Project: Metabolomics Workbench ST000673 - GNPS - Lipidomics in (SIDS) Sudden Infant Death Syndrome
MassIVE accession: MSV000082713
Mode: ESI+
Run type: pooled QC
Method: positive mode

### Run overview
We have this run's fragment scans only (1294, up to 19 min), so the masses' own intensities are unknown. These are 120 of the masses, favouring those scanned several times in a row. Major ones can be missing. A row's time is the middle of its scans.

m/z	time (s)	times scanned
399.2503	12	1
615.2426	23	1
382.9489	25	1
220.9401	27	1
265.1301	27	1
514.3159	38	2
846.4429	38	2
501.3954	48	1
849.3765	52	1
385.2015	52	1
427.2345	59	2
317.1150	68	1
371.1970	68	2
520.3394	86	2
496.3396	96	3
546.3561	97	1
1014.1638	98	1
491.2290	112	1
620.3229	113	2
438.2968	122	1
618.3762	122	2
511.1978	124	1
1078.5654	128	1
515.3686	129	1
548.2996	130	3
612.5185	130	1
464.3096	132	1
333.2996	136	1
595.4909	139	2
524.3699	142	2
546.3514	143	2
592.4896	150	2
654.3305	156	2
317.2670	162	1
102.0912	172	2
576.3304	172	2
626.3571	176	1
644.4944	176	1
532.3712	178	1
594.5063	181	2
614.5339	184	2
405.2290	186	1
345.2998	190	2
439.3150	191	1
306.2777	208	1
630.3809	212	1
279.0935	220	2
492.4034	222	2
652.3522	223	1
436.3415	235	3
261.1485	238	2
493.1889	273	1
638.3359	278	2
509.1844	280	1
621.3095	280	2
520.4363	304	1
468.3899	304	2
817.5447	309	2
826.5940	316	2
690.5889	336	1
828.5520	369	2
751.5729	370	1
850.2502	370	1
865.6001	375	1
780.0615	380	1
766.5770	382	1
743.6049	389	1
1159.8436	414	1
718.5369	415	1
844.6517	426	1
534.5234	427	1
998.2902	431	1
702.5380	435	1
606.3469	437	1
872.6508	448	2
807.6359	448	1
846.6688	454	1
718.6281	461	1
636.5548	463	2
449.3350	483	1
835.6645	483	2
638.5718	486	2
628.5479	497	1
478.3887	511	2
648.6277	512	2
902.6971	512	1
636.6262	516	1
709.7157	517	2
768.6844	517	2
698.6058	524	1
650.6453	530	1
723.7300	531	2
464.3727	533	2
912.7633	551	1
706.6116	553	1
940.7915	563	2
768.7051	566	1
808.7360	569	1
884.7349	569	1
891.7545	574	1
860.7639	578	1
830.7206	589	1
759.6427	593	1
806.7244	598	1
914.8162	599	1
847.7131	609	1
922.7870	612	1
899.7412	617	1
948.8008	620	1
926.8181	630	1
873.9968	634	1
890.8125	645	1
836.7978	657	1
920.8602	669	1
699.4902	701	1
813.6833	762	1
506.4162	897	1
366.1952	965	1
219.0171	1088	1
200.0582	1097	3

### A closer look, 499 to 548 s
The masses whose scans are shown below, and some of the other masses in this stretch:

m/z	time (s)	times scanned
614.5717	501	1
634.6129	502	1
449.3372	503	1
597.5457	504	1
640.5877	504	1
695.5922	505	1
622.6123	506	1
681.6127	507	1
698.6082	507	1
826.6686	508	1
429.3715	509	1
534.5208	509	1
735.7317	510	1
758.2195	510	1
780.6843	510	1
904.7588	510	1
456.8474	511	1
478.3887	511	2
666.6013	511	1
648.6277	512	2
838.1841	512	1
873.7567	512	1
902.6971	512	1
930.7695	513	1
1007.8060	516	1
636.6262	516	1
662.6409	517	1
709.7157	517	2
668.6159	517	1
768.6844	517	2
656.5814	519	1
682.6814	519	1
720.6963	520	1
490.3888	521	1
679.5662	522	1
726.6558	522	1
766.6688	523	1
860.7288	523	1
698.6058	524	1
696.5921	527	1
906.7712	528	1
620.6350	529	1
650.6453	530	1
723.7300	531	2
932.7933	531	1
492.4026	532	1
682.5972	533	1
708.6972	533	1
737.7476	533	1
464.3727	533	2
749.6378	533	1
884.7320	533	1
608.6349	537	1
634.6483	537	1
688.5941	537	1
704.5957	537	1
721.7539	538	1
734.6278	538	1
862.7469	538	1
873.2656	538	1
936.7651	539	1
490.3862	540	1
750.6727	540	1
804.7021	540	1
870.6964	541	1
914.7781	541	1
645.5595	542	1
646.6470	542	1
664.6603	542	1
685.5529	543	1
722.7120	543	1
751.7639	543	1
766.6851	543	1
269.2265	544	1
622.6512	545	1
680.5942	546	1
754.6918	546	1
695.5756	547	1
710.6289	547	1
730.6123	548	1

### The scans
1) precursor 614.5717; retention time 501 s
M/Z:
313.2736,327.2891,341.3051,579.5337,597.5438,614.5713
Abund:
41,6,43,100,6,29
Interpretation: diacylglycerol; DG 16:0_18:0; C37H72O5; [M+NH4]+. Branching and the place of the chain on the backbone are not determined.
Peak formulas, by exact mass:
m/z 313.2736 C19H37O3+
m/z 327.2891 C20H39O3+
m/z 341.3051 C21H41O3+
m/z 579.5337 C37H71O4+ (loss of H2O + NH3)
m/z 597.5438 C37H73O5+ (loss of NH3)
m/z 614.5713 C37H76NO5+ (precursor)

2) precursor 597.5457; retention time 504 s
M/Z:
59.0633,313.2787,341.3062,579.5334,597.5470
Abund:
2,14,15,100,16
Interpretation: Appears at about the same time as scan 1, and together they fit one molecule, C37H72O5, as [M+NH4]+ there and [M+H]+ here. The ion is then C37H73O5+.
Peak formulas, by exact mass:
m/z 341.3062 C21H41O3+
m/z 579.5334 C37H71O4+ (loss of H2O)
m/z 597.5470 C37H73O5+ (precursor)

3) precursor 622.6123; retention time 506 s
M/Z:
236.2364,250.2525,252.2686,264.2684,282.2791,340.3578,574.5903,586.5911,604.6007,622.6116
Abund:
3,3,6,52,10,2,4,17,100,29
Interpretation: [M+H]+ of Cer 18:1;O2/22:0, C40H79NO3 (rule-based lipid annotation).
Peak formulas, by exact mass:
m/z 252.2686 C17H34N+
m/z 264.2684 C18H34N+
m/z 282.2791 C18H36NO+
m/z 574.5903 C39H76NO+ (loss of CH4O2)
m/z 586.5911 C40H76NO+ (loss of 2 H2O)
m/z 604.6007 C40H78NO2+ (loss of H2O)
m/z 622.6116 C40H80NO3+ (precursor)

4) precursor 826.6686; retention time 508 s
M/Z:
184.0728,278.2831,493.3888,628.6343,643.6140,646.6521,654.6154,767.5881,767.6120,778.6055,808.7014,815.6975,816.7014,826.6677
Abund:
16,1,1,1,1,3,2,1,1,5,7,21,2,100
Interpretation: Level 3: PC O-40:3 | C48H92NO7P | [M+H]+.
Peak formulas, by exact mass:
m/z 184.0728 C5H15NO4P+
m/z 278.2831 C19H36N+
m/z 643.6140 C40H84O3P+ (loss of C8H9NO4)
m/z 646.6521 C43H84NO2+ (loss of C5H9O5P)
m/z 826.6677 C48H93NO7P+ (precursor)

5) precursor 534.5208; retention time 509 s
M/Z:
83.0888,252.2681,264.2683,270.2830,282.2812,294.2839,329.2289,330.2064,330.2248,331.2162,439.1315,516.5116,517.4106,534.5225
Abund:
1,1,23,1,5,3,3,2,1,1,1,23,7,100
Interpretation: Losses from the precursor: H2O to 516.5116. Candidate ion formulas, none certain: C35H68NO2+, score 0.83. If C35H68NO2+: assigned ions: 516.5116 C35H66NO+, 282.2812 C18H36NO+, 264.2683 C18H34N+, 252.2681 C17H34N+. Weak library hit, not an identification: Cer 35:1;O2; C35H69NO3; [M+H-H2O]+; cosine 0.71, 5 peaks.

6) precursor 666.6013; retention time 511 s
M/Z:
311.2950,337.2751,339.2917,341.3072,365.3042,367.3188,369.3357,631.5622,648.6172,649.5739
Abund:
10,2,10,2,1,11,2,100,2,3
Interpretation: Ion formula C41H80NO5+; adduct and structure open.

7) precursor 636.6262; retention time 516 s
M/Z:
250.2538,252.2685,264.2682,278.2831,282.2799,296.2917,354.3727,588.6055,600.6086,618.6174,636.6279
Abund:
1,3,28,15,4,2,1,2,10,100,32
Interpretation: Likely formula C41H81NO3 ([M+H]+, ion C41H82NO3+). (p = 0.99).
Peak formulas, by exact mass:
m/z 264.2682 C18H34N+
m/z 278.2831 C19H36N+
m/z 600.6086 C41H78NO+ (loss of 2 H2O)
m/z 618.6174 C41H80NO2+ (loss of H2O)
m/z 636.6279 C41H82NO3+ (precursor)

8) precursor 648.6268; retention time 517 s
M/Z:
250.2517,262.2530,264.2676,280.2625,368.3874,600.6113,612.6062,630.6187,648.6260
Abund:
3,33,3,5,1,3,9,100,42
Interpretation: Likely formula C42H81NO3 ([M+H]+, ion C42H82NO3+). (p = 0.99). Likely class: Sphingolipids.
Peak formulas, by exact mass:
m/z 262.2530 C18H32N+
m/z 280.2625 C18H34NO+
m/z 612.6062 C42H78NO+ (loss of 2 H2O)
m/z 630.6187 C42H80NO2+ (loss of H2O)
m/z 648.6260 C42H82NO3+ (precursor)

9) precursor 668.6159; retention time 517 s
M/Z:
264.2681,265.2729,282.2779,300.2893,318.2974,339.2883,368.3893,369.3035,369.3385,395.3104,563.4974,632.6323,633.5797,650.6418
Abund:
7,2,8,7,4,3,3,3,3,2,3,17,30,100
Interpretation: Ion formula C41H82NO5+; adduct and structure open.

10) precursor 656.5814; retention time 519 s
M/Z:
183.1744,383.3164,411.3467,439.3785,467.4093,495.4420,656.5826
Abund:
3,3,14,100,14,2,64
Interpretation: [M+NH4]+ of TG 36:0, C39H74O6 (rule-based lipid annotation). Sum composition; the individual chains are not resolved.
Peak formulas, by exact mass:
m/z 411.3467 C25H47O4+
m/z 439.3785 C27H51O4+
m/z 467.4093 C29H55O4+ (loss of C10H23NO2)
m/z 656.5826 C39H78NO6+ (precursor)

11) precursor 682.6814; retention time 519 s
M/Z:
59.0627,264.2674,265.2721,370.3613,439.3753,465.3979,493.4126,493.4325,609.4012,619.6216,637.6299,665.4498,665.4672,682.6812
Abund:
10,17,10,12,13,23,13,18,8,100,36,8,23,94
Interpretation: Candidate ion formulas, none certain: C47H88NO+, score 0.24.

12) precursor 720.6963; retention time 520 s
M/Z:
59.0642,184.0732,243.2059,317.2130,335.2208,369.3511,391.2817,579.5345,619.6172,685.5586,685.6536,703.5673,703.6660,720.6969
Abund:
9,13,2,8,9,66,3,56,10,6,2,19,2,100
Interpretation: Candidate ion formulas, none certain: C45H90N3O3+, score 0.51. Top candidate: [M+H]+ of C45H89N3O3. If C45H90N3O3+: fragment formulas: 619.6172 C40H79N2O2+, 369.3511 C27H45+, 317.2130 C20H29O3+.

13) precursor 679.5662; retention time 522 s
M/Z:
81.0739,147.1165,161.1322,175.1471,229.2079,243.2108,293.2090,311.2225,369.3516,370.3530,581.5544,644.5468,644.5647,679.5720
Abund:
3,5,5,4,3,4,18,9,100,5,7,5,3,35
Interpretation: Ion formula C45H75O4+; adduct and structure open. (p = 0.98). Likely class: Steroids and steroid derivatives.
Peak formulas, by exact mass:
m/z 147.1165 C11H15+
m/z 161.1322 C12H17+
m/z 243.2108 C18H27+
m/z 311.2225 C18H31O4+
m/z 369.3516 C27H45+
m/z 679.5720 C45H75O4+ (precursor)

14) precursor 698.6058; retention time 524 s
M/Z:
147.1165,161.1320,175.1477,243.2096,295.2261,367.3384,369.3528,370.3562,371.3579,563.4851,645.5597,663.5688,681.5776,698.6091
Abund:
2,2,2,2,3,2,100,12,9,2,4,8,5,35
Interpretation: Likely formula C45H76O4 ([M+NH4]+, ion C45H80NO4+). (p = 0.93). Likely class: Steroids and steroid derivatives.
Peak formulas, by exact mass:
m/z 369.3528 C27H45+
m/z 645.5597 C45H73O2+ (loss of 2 H2O + NH3)
m/z 663.5688 C45H75O3+ (loss of H2O + NH3)
m/z 698.6091 C45H80NO4+ (precursor)

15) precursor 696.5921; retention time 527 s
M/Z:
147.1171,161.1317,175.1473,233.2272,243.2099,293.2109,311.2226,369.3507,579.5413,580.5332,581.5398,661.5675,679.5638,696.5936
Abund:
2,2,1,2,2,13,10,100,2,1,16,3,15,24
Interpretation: Likely formula C45H74O4 ([M+NH4]+, ion C45H78NO4+). (p = 0.99).
Peak formulas, by exact mass:
m/z 293.2109 C18H29O3+
m/z 311.2226 C18H31O4+
m/z 369.3507 C27H45+
m/z 679.5638 C45H75O4+ (loss of NH3)
m/z 696.5936 C45H78NO4+ (precursor)

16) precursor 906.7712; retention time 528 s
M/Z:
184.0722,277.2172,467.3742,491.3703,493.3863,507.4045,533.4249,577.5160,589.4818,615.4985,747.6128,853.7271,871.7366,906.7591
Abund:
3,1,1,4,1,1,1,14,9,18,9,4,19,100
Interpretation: Best ion formula, uncertain: C55H104NO8+.
Peak formulas, by exact mass:
m/z 277.2172 C18H29O2+
m/z 467.3742 C28H51O5+
m/z 491.3703 C37H47+
m/z 507.4045 C31H55O5+
m/z 577.5160 C37H69O4+
m/z 589.4818 C37H65O5+
m/z 747.6128 C46H83O7+ (loss of C9H21NO)
m/z 853.7271 C55H97O6+ (loss of 2 H2O + NH3)
m/z 871.7366 C55H99O7+ (loss of H2O + NH3)

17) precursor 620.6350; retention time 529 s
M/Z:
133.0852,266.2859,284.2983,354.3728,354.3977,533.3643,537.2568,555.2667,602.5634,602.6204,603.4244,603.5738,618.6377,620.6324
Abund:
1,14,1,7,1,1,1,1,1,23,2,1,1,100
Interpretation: Ion formula C41H82NO2+; adduct and structure open. (p = 1.00). Likely class: Sphingolipids.
Peak formulas, by exact mass:
m/z 266.2859 C18H36N+
m/z 354.3728 C23H48NO+
m/z 602.6204 C41H80NO+ (loss of H2O)
m/z 620.6324 C41H82NO2+ (precursor)
Candidates for C41H81NO2 [M+H]+, with the chance of each:
CCCCCCCCCCCCCC=CC(O)C(C)NC(=O)CCCCCCCCCCCCCCCCCCCCCC (in silico): 21%
none of these: 79%

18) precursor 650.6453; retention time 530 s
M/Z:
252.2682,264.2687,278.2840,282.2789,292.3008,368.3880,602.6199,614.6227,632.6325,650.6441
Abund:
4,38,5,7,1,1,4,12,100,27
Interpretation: Fragments are those of a ceramide. Mass fits Cer 18:1;O2/24:0, C42H83NO3, as [M+H]+.
Peak formulas, by exact mass:
m/z 264.2687 C18H34N+
m/z 278.2840 C19H36N+
m/z 282.2789 C18H36NO+
m/z 614.6227 C42H80NO+ (loss of 2 H2O)
m/z 632.6325 C42H82NO2+ (loss of H2O)
m/z 650.6441 C42H84NO3+ (precursor)

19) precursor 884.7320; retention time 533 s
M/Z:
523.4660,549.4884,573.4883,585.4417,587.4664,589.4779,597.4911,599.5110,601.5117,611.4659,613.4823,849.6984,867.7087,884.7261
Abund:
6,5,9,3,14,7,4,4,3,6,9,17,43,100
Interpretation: Losses from the precursor: NH3 to 867.7087, H2O + NH3 to 849.6984.

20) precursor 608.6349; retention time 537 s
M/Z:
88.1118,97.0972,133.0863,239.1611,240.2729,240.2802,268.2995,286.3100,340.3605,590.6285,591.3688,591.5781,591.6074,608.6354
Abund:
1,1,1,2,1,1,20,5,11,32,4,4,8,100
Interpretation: Likely formula C40H81NO2 ([M+H]+, ion C40H82NO2+). (p = 0.98).
Peak formulas, by exact mass:
m/z 88.1118 C5H14N+
m/z 268.2995 C18H38N+
m/z 286.3100 C18H40NO+
m/z 590.6285 C40H80NO+ (loss of H2O)
m/z 591.6074 C40H79O2+ (loss of NH3)
m/z 608.6354 C40H82NO2+ (precursor)

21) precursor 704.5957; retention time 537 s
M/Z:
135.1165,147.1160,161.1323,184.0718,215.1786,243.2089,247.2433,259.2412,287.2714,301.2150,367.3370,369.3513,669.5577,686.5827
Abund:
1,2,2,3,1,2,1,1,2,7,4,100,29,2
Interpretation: [M+NH4]+ of CE 20:5;O, C47H74O3. (p = 0.94).
Peak formulas, by exact mass:
m/z 301.2150 C20H29O2+
m/z 367.3370 C27H43+
m/z 369.3513 C27H45+
m/z 669.5577 C47H73O2+ (loss of H2O + NH3)

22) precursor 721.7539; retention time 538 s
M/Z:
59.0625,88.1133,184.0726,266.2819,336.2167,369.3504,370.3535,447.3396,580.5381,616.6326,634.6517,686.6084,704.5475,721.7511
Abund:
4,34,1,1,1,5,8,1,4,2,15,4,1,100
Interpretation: Fragments with one fitting formula: 88.1133 C5H14N+. Candidate ion formulas, none certain: C47H97N2O2+, score 0.42.

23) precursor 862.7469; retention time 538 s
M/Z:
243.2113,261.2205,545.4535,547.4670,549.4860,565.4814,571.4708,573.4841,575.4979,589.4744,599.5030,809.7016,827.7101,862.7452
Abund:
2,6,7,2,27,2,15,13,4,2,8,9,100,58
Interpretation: Likely formula C53H96O7 ([M+NH4]+, ion C53H100NO7+). (p = 0.94).
Peak formulas, by exact mass:
m/z 261.2205 C18H29O+
m/z 549.4860 C35H65O4+
m/z 809.7016 C53H93O5+ (loss of 2 H2O + NH3)
m/z 827.7101 C53H95O6+ (loss of H2O + NH3)
m/z 862.7452 C53H100NO7+ (precursor)

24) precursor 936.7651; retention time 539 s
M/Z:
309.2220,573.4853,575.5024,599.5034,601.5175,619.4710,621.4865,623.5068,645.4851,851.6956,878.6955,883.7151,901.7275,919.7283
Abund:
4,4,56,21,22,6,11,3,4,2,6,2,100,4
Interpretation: Ion formula C57H103NNaO7+; adduct and structure open. This ion alone may not settle the call. (p = 0.91).
Peak formulas, by exact mass:
m/z 309.2220 C22H29O+
m/z 619.4710 C39H64NaO4+
m/z 621.4865 C39H66NaO4+

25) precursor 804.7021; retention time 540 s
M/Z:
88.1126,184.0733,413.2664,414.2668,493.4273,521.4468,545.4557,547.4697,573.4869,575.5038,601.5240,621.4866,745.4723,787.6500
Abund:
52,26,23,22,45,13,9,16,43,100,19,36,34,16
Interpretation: Best ion formula, uncertain: C50H94NO6+. A better scan would help confirm this. (p = 0.81).
Peak formulas, by exact mass:
m/z 413.2664 C26H37O4+
m/z 493.4273 C31H57O4+
m/z 521.4468 C32H59NO4+•
m/z 545.4557 C35H61O4+
m/z 547.4697 C35H63O4+
m/z 573.4869 C37H65O4+
m/z 575.5038 C37H67O4+
m/z 601.5240 C39H69O4+

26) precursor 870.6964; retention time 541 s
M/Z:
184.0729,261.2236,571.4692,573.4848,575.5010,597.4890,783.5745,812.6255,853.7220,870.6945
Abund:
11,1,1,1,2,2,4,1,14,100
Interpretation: Fragments are those of a phosphatidylcholine. Mass fits PC 42:2, C50H96NO8P, as [M+H]+.
Peak formulas, by exact mass:
m/z 184.0729 C5H15NO4P+
m/z 573.4848 C37H65O4+
m/z 575.5010 C37H67O4+
m/z 870.6945 C50H97NO8P+ (precursor)

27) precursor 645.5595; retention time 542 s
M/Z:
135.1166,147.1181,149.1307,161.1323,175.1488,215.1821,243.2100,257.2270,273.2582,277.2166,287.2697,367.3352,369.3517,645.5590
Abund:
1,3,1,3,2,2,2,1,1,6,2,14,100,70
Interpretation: A weak lead: CE 18:4, C45H72O2, [M+H]+. (p = 0.60).
Peak formulas, by exact mass:
m/z 277.2166 C18H29O2+
m/z 367.3352 C27H43+
m/z 369.3517 C27H45+
m/z 645.5590 C45H73O2+ (precursor)

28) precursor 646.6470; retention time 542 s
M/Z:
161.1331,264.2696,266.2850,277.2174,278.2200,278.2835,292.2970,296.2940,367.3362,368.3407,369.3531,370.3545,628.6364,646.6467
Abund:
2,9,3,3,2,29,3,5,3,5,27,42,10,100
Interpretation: Best ion formula, uncertain: C43H84NO2+.

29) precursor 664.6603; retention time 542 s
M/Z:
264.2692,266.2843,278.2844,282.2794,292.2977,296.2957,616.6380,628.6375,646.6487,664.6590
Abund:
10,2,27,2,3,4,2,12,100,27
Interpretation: Ion formula C43H86NO3+; adduct and structure open. (p = 1.00). Likely class: Sphingolipids.
Peak formulas, by exact mass:
m/z 264.2692 C18H34N+
m/z 278.2844 C19H36N+
m/z 296.2957 C19H38NO+
m/z 628.6375 C43H82NO+ (loss of 2 H2O)
m/z 646.6487 C43H84NO2+ (loss of H2O)
m/z 664.6590 C43H86NO3+ (precursor)

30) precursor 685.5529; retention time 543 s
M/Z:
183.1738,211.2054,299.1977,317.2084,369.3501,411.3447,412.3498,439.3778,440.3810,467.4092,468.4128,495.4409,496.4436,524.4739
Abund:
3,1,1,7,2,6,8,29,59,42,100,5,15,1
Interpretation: Ion formula C45H74NaO3+; adduct and structure open. This ion alone may not settle the call. Much of the strong signal is not assigned to this ion.

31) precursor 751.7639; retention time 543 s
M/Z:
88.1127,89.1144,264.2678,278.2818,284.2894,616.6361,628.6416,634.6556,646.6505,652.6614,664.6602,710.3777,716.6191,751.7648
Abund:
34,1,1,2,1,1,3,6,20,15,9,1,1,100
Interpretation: Fragments with one fitting formula: 88.1127 C5H14N+. Candidate ion formulas, none certain: C48H99N2O3+, score 0.31.

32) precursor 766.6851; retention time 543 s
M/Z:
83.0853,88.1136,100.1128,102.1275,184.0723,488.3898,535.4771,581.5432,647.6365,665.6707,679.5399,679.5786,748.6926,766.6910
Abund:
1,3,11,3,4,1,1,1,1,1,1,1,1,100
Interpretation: Fragments with one fitting formula: 102.1275 C6H16N+, 100.1128 C6H14N+, 83.0853 C6H11+.

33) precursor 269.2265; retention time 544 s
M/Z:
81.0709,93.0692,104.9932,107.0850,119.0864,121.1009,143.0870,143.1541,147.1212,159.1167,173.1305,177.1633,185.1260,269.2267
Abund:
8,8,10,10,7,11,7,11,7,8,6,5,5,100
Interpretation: Best ion formula, uncertain: C20H29+.

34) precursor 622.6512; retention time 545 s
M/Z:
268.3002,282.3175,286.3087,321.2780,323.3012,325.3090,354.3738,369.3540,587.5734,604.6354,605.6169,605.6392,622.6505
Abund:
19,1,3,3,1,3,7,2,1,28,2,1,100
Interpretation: Ion formula C41H84NO2+; adduct and structure open. A better scan would help confirm this.

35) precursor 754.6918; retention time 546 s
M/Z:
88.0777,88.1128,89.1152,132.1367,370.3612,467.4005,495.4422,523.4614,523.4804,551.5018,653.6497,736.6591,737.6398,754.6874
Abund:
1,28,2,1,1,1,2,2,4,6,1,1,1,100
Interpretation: Ion formula C46H92NO6+; adduct and structure open. (p = 0.98). Likely class: Glycerolipids.
Peak formulas, by exact mass:
m/z 495.4422 C31H59O4+
m/z 551.5018 C35H67O4+
m/z 754.6874 C46H92NO6+ (precursor)

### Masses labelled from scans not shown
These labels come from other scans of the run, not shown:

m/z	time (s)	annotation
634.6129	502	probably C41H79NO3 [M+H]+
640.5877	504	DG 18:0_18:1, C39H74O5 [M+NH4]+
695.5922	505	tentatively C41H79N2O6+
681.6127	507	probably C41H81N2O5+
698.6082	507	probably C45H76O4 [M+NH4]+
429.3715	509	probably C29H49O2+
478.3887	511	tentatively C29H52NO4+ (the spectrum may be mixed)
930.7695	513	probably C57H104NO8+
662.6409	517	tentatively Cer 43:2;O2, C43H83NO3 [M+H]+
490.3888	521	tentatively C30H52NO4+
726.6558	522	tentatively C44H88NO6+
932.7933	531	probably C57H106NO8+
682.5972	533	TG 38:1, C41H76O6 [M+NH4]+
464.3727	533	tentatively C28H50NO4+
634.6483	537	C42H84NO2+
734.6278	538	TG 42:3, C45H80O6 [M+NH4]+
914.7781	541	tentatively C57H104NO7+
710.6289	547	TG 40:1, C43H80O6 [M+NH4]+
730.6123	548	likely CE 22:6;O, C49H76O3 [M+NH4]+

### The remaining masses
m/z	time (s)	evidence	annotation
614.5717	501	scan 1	DG 16:0_18:0, C37H72O5 [M+NH4]+
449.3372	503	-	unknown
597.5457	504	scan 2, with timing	probably [M+H]+ of the molecule that gives 614.5717 (DG 16:0_18:0)
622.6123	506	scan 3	Cer 18:1;O2/22:0, C40H79NO3 [M+H]+
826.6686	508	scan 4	PC O-40:3, C48H92NO7P [M+H]+
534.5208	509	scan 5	unknown
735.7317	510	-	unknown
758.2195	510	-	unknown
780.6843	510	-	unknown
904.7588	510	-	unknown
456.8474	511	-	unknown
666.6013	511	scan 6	probably C41H80NO5+
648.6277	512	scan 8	probably C42H81NO3 [M+H]+
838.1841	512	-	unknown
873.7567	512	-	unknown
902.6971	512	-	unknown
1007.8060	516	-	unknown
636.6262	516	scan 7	probably C41H81NO3 [M+H]+
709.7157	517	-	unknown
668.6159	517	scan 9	probably C41H82NO5+
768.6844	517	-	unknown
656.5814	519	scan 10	TG 36:0, C39H74O6 [M+NH4]+
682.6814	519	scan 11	unknown
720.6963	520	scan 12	unknown
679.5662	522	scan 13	C45H75O4+
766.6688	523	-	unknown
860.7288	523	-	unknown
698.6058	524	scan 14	probably C45H76O4 [M+NH4]+
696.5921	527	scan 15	probably C45H74O4 [M+NH4]+
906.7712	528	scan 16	tentatively C55H104NO8+
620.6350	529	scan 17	C41H82NO2+
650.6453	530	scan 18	Cer 18:1;O2/24:0, C42H83NO3 [M+H]+
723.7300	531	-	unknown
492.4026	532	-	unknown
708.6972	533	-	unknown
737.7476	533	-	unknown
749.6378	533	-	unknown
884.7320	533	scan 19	unknown
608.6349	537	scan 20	probably C40H81NO2 [M+H]+
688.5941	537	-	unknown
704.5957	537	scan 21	CE 20:5;O, C47H74O3 [M+NH4]+
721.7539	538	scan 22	unknown
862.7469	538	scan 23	probably C53H96O7 [M+NH4]+
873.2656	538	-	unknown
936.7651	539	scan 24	probably C57H103NNaO7+
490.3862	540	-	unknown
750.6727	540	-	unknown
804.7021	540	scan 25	tentatively C50H94NO6+
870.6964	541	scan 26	PC 42:2, C50H96NO8P [M+H]+
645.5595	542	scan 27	tentatively CE 18:4, C45H72O2 [M+H]+
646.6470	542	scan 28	tentatively C43H84NO2+
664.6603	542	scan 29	C43H86NO3+
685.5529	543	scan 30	probably C45H74NaO3+ (the spectrum may be mixed)
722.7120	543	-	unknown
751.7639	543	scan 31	unknown
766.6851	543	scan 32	unknown
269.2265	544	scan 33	tentatively C20H29+
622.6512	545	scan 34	probably C41H84NO2+
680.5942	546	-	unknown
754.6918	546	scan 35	C46H92NO6+
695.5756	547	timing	probably [M+H-H2O]+ of the molecule that gives 730.6123 (likely CE 22:6;O)

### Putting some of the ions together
- At 501 s, 2 masses probably come from one molecule, DG 16:0_18:0 (C37H72O5): 614.5717 [M+NH4]+ and 597.5457 [M+H]+.
- At 548 s, 2 masses probably come from one molecule, likely CE 22:6;O (C49H76O3): 730.6123 [M+NH4]+ and 695.5756 [M+H-H2O]+.